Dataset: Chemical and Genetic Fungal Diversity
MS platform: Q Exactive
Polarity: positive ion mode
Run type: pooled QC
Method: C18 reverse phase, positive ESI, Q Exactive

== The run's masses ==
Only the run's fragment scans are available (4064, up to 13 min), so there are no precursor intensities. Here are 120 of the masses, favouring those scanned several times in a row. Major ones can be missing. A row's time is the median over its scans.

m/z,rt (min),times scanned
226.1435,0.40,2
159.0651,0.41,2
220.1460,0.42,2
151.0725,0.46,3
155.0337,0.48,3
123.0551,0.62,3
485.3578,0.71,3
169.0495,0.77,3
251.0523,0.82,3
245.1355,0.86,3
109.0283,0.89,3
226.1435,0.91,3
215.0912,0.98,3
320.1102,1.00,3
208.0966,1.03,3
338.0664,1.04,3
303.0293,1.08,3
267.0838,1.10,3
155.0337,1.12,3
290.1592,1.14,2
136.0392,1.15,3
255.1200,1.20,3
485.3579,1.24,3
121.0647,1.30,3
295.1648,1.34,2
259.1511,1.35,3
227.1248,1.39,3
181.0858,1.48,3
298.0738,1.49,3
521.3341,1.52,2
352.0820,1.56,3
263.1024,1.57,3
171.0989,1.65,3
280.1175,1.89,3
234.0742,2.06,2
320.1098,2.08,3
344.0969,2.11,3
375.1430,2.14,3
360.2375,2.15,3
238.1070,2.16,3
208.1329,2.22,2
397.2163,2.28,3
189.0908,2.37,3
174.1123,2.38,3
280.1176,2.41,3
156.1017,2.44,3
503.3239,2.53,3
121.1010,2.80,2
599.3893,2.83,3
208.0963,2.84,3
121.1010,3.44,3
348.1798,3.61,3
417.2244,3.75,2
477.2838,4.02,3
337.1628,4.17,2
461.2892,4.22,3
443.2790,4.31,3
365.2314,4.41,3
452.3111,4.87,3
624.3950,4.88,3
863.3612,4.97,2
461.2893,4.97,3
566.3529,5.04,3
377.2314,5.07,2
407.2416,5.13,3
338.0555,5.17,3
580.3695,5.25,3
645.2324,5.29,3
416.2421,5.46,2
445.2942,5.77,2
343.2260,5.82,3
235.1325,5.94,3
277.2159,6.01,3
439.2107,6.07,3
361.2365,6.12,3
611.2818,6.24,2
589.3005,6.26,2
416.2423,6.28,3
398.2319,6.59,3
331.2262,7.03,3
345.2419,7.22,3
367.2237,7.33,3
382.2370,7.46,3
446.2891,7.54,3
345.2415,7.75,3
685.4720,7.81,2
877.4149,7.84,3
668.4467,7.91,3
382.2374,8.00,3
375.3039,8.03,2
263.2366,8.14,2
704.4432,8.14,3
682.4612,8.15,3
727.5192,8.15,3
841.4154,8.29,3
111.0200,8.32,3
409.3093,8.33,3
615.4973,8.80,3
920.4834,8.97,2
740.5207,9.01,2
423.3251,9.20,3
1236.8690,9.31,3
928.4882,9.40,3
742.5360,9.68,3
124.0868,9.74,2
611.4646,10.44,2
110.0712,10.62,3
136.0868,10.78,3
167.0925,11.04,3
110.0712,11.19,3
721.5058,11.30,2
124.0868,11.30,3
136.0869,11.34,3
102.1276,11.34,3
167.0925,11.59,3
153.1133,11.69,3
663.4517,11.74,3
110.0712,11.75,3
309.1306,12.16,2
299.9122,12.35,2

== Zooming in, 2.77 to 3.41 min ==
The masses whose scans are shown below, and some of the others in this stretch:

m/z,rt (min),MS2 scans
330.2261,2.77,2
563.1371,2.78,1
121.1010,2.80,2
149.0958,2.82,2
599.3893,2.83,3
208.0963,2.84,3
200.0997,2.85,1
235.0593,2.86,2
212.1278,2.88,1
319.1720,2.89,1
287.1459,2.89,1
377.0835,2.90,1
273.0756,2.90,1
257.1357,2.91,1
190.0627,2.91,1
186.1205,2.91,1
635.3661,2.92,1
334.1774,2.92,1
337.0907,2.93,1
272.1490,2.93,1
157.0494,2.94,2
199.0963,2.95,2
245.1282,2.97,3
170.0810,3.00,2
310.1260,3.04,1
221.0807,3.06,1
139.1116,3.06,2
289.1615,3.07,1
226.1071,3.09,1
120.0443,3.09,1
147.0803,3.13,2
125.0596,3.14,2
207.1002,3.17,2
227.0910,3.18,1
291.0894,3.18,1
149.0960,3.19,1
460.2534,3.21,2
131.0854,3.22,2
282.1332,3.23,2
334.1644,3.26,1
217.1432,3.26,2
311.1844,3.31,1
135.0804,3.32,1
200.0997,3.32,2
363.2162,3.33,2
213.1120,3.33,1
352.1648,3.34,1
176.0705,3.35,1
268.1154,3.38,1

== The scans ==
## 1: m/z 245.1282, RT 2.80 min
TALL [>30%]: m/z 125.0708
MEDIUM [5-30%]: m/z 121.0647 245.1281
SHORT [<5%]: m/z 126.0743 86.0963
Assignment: Peaks explained: 125.0708 C6H9N2O+, 121.0647 C8H9O+. Likely formula C14H16N2O2 ([M+H]+, ion C14H17N2O2+).
Possible structures for C14H16N2O2 [M+H]+ (probability): Cn1cc(NC2CCCc3occc32)ccc1=O 0.10; not listed 0.90

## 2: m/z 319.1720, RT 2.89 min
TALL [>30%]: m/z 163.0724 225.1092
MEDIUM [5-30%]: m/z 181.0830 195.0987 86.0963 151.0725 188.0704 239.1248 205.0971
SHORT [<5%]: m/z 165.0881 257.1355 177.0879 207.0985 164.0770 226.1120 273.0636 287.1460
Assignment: Fragment formulas: 225.1092 C8H13N6O2+, 163.0724 C6H7N6+, 86.0963 C5H12N+. Tentatively COCN(CO)c1nc(NCO)nc(N(COC)COC)n1 or a related isomer (C11H22N6O5, [M+H]+).
Possible structures for C11H22N6O5 [M+H]+ (probability): COCN(CO)c1nc(NCO)nc(N(COC)COC)n1 0.30; COCNc1nc(N(CO)COC)nc(N(CO)COC)n1 0.24; not listed 0.46

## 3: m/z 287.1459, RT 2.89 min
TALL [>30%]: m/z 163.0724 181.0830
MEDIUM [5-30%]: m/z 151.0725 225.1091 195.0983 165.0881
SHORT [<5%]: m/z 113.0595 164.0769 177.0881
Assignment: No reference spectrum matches. No confident formula.

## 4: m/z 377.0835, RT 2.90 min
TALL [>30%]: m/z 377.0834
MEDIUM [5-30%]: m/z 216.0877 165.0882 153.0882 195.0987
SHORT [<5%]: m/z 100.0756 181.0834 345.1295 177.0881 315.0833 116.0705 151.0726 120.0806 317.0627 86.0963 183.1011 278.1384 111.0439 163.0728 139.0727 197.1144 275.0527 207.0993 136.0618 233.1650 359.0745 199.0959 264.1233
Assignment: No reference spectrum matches. Ranked ion formulas (unconfirmed): C14H13N6O7+, score 0.71. The first would be C14H12N6O7 as [M+H]+. If C14H13N6O7+: assigned product ions: 216.0877 C10H10N5O+, 165.0882 C6H9N6+. Mass differences fit C2H4O2 to 317.0627.

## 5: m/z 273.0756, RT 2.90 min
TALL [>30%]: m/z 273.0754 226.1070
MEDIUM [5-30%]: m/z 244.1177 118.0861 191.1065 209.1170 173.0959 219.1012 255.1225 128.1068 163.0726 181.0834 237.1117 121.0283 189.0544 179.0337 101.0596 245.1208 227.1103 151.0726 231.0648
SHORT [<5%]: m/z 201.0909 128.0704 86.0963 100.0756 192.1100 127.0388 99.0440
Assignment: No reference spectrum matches. No confident formula. Mass differences fit C2H2O to 231.0648. Fragments with one fitting formula: 128.1068 C7H14NO+, 128.0704 C6H10NO2+, 118.0861 C5H12NO2+, 101.0596 C5H9O2+, 86.0963 C5H12N+.

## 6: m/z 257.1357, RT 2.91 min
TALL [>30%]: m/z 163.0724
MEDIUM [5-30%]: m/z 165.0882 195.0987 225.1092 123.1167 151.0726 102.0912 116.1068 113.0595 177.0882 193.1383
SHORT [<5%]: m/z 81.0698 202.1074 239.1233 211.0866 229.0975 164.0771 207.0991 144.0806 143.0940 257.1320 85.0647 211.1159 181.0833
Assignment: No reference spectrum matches. Ranked ion formulas (unconfirmed): C11H22NaO5+, score 0.09. Mass differences fit CH4O to 225.1092. Fragments with one fitting formula: 116.1068 C6H14NO+, 102.0912 C5H12NO+.

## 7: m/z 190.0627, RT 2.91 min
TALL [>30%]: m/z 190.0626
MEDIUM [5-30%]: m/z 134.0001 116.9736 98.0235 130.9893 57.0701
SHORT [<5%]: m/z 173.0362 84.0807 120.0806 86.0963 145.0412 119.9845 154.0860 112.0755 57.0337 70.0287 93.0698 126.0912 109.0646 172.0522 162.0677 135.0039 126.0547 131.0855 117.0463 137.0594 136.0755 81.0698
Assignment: Assigned ions: 134.0001 C4H5ClNO2+, 130.9893 C5H4ClO2+, 116.9736 C4H2ClO2+, 98.0235 C4H4NO2+. Likely formula C8H12ClNO2 ([M+H]+, ion C8H13ClNO2+).

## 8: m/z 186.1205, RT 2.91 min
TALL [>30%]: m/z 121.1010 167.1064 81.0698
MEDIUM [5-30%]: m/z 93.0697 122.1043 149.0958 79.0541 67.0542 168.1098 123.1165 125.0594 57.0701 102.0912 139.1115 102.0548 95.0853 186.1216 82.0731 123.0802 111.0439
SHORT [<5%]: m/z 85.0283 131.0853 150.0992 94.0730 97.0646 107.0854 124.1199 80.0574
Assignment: Likely formula C10H16O3 ([M+H]+, ion C10H17O3+). What was isolated is the M+1 isotope of that ion.

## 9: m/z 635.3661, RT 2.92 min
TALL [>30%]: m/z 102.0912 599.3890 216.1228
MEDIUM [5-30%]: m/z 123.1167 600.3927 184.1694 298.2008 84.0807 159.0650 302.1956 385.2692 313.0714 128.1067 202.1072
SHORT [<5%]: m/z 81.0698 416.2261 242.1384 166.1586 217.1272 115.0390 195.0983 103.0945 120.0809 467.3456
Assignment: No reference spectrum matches. No confident formula. Mass differences fit HCl to 599.3890. Fragments with one fitting formula: 159.0650 C7H11O4+, 128.1067 C7H14NO+, 123.1167 C9H15+, 102.0912 C5H12NO+, 84.0807 C5H10N+.

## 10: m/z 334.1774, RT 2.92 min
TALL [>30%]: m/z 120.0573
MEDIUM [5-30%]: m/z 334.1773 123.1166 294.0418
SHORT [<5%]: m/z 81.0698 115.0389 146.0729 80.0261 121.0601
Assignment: Fragment formulas: 123.1166 C9H15+, 120.0573 C5H11ClN+, 81.0698 C6H9+. Likely formula C16H28ClNO4 ([M+H]+, ion C16H29ClNO4+).
Possible structures for C16H28ClNO4 [M+H]+ (probability): CC1(C)CC(OC(=O)CCCC(=O)O)CC(C)(C)N1CCCl (in silico) 0.14; not listed 0.86

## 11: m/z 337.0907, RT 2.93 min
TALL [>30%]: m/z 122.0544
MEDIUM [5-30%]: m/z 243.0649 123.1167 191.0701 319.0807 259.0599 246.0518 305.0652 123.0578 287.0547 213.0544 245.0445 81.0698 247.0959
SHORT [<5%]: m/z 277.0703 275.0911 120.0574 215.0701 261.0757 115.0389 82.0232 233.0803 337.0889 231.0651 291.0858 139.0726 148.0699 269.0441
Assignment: Peaks explained: 319.0807 C16H15O7+, 305.0652 C15H13O7+, 287.0547 C15H11O6+, 259.0599 C14H11O5+, 243.0649 C14H11O4+, 191.0701 C11H11O3+. Likely formula C16H16O8 ([M+H]+, ion C16H17O8+). Some main peaks are unassigned, so the spectrum may be mixed.

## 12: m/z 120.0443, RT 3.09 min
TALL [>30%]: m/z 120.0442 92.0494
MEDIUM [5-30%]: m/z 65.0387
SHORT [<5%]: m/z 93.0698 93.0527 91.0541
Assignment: Fragments: 92.0494 C6H6N+, 65.0387 C5H5+. Tentatively 2-Aminobenzoic acid, Nc1ccccc1C(=O)O (C7H7NO2, [M+H-H2O]+).
Possible structures for C7H7NO2 [M+H-H2O]+ (probability): 2-Aminobenzoic acid, Nc1ccccc1C(=O)O 0.56; not listed 0.44

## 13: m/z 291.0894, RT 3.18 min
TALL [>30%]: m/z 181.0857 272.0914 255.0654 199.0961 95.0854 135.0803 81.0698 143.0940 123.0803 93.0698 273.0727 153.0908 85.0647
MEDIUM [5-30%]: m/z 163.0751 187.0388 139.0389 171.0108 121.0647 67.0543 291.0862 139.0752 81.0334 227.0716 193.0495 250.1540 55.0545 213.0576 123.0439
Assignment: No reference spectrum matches. No confident formula. Fragments with one fitting formula: 135.0803 C9H11O+, 123.0803 C8H11O+, 95.0854 C7H11+, 93.0698 C7H9+, 81.0698 C6H9+.

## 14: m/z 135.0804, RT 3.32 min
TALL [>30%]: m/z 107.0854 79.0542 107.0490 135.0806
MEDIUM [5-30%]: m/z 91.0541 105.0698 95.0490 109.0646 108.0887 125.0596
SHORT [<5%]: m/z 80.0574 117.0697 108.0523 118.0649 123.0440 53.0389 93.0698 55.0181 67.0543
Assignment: Fragment formulas: 107.0854 C8H11+, 107.0490 C7H7O+, 79.0542 C6H7+. The ion is C9H11O+.

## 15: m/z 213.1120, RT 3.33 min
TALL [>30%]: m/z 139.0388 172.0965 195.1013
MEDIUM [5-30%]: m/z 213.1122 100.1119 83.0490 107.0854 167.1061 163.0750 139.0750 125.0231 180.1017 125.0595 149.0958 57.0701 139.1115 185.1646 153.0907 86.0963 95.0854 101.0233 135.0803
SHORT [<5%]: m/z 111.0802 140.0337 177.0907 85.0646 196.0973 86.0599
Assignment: Peaks explained: 195.1013 C11H15O3+, 139.0388 C7H7O3+, 107.0854 C8H11+, 83.0490 C5H7O+. Likely formula C11H16O4 ([M+H]+, ion C11H17O4+).

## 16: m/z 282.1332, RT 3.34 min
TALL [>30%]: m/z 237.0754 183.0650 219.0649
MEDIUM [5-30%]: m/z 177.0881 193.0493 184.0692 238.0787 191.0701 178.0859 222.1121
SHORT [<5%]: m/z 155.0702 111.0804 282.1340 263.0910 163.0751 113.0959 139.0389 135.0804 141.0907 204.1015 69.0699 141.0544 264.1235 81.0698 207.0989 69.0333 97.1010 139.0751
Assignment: Assigned product ions: 237.0754 C12H13O5+, 219.0649 C12H11O4+, 193.0493 C10H9O4+, 183.0650 C9H11O4+. Likely formula C14H16O5 ([M+NH4]+, ion C14H20NO5+).

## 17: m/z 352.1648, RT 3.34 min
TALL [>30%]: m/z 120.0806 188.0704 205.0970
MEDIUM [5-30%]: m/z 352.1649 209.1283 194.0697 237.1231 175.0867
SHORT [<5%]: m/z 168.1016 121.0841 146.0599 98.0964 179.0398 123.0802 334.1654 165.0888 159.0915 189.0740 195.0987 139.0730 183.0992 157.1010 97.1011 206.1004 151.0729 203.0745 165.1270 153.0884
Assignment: Tentative: H-phe-trp-oh (C20H21N3O3, [M+H]+), C(=O)(NC(Cc1c[nH]c2ccccc12)C(=O)O)C(N)Cc1ccccc1, or a close isomer. Compound class: Organic acids and derivatives > Carboxylic acids and derivatives.

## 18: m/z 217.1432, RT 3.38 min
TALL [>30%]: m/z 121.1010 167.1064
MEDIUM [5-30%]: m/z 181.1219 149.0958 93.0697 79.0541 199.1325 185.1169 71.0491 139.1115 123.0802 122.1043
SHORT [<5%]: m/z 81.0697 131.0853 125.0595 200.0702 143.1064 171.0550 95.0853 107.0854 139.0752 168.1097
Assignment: Peaks explained: 181.1219 C11H17O2+, 167.1064 C10H15O2+, 121.1010 C9H13+. Likely formula C11H20O4 ([M+H]+, ion C11H21O4+).

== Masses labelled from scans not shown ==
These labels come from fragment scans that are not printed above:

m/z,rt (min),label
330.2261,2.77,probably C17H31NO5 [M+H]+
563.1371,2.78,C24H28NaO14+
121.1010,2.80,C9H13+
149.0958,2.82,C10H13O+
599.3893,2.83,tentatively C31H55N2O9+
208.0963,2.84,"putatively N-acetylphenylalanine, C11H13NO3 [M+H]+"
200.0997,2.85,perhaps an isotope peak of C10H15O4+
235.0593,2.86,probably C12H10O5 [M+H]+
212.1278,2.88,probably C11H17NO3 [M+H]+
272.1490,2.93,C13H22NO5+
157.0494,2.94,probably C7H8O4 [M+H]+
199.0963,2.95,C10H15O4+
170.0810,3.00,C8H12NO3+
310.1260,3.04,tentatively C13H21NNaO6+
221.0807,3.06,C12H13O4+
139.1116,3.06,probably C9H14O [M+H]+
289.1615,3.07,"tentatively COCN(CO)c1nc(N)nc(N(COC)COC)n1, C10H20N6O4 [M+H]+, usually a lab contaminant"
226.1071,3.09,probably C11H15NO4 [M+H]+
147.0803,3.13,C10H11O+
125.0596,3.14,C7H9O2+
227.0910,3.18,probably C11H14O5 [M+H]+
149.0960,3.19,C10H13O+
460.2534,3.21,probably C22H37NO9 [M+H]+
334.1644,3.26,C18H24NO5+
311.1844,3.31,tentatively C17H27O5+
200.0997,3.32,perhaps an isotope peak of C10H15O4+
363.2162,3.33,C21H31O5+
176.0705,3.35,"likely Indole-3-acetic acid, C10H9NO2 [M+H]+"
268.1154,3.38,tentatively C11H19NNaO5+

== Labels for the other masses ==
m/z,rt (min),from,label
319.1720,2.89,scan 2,"tentatively COCN(CO)c1nc(NCO)nc(N(COC)COC)n1 or an isomer, C11H22N6O5 [M+H]+, usually a lab contaminant"
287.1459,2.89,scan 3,unknown
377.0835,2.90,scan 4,unknown
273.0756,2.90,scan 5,unknown
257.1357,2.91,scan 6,unknown
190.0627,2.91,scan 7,probably C8H12ClNO2 [M+H]+
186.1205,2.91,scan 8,perhaps an isotope peak of C10H17O3+
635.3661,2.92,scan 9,unknown
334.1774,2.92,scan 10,probably C16H28ClNO4 [M+H]+
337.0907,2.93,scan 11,probably C16H16O8 [M+H]+ (the spectrum may be mixed)
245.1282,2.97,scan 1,probably C14H16N2O2 [M+H]+
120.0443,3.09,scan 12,"tentatively 2-Aminobenzoic acid, C7H7NO2 [M+H-H2O]+"
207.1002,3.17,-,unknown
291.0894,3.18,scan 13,unknown
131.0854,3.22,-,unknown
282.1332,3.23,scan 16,probably C14H16O5 [M+NH4]+
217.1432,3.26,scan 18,probably C11H20O4 [M+H]+
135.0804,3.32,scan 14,C9H11O+
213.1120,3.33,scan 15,probably C11H16O4 [M+H]+
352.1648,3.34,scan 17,"tentatively H-phe-trp-oh or an isomer, C20H21N3O3 [M+H]+"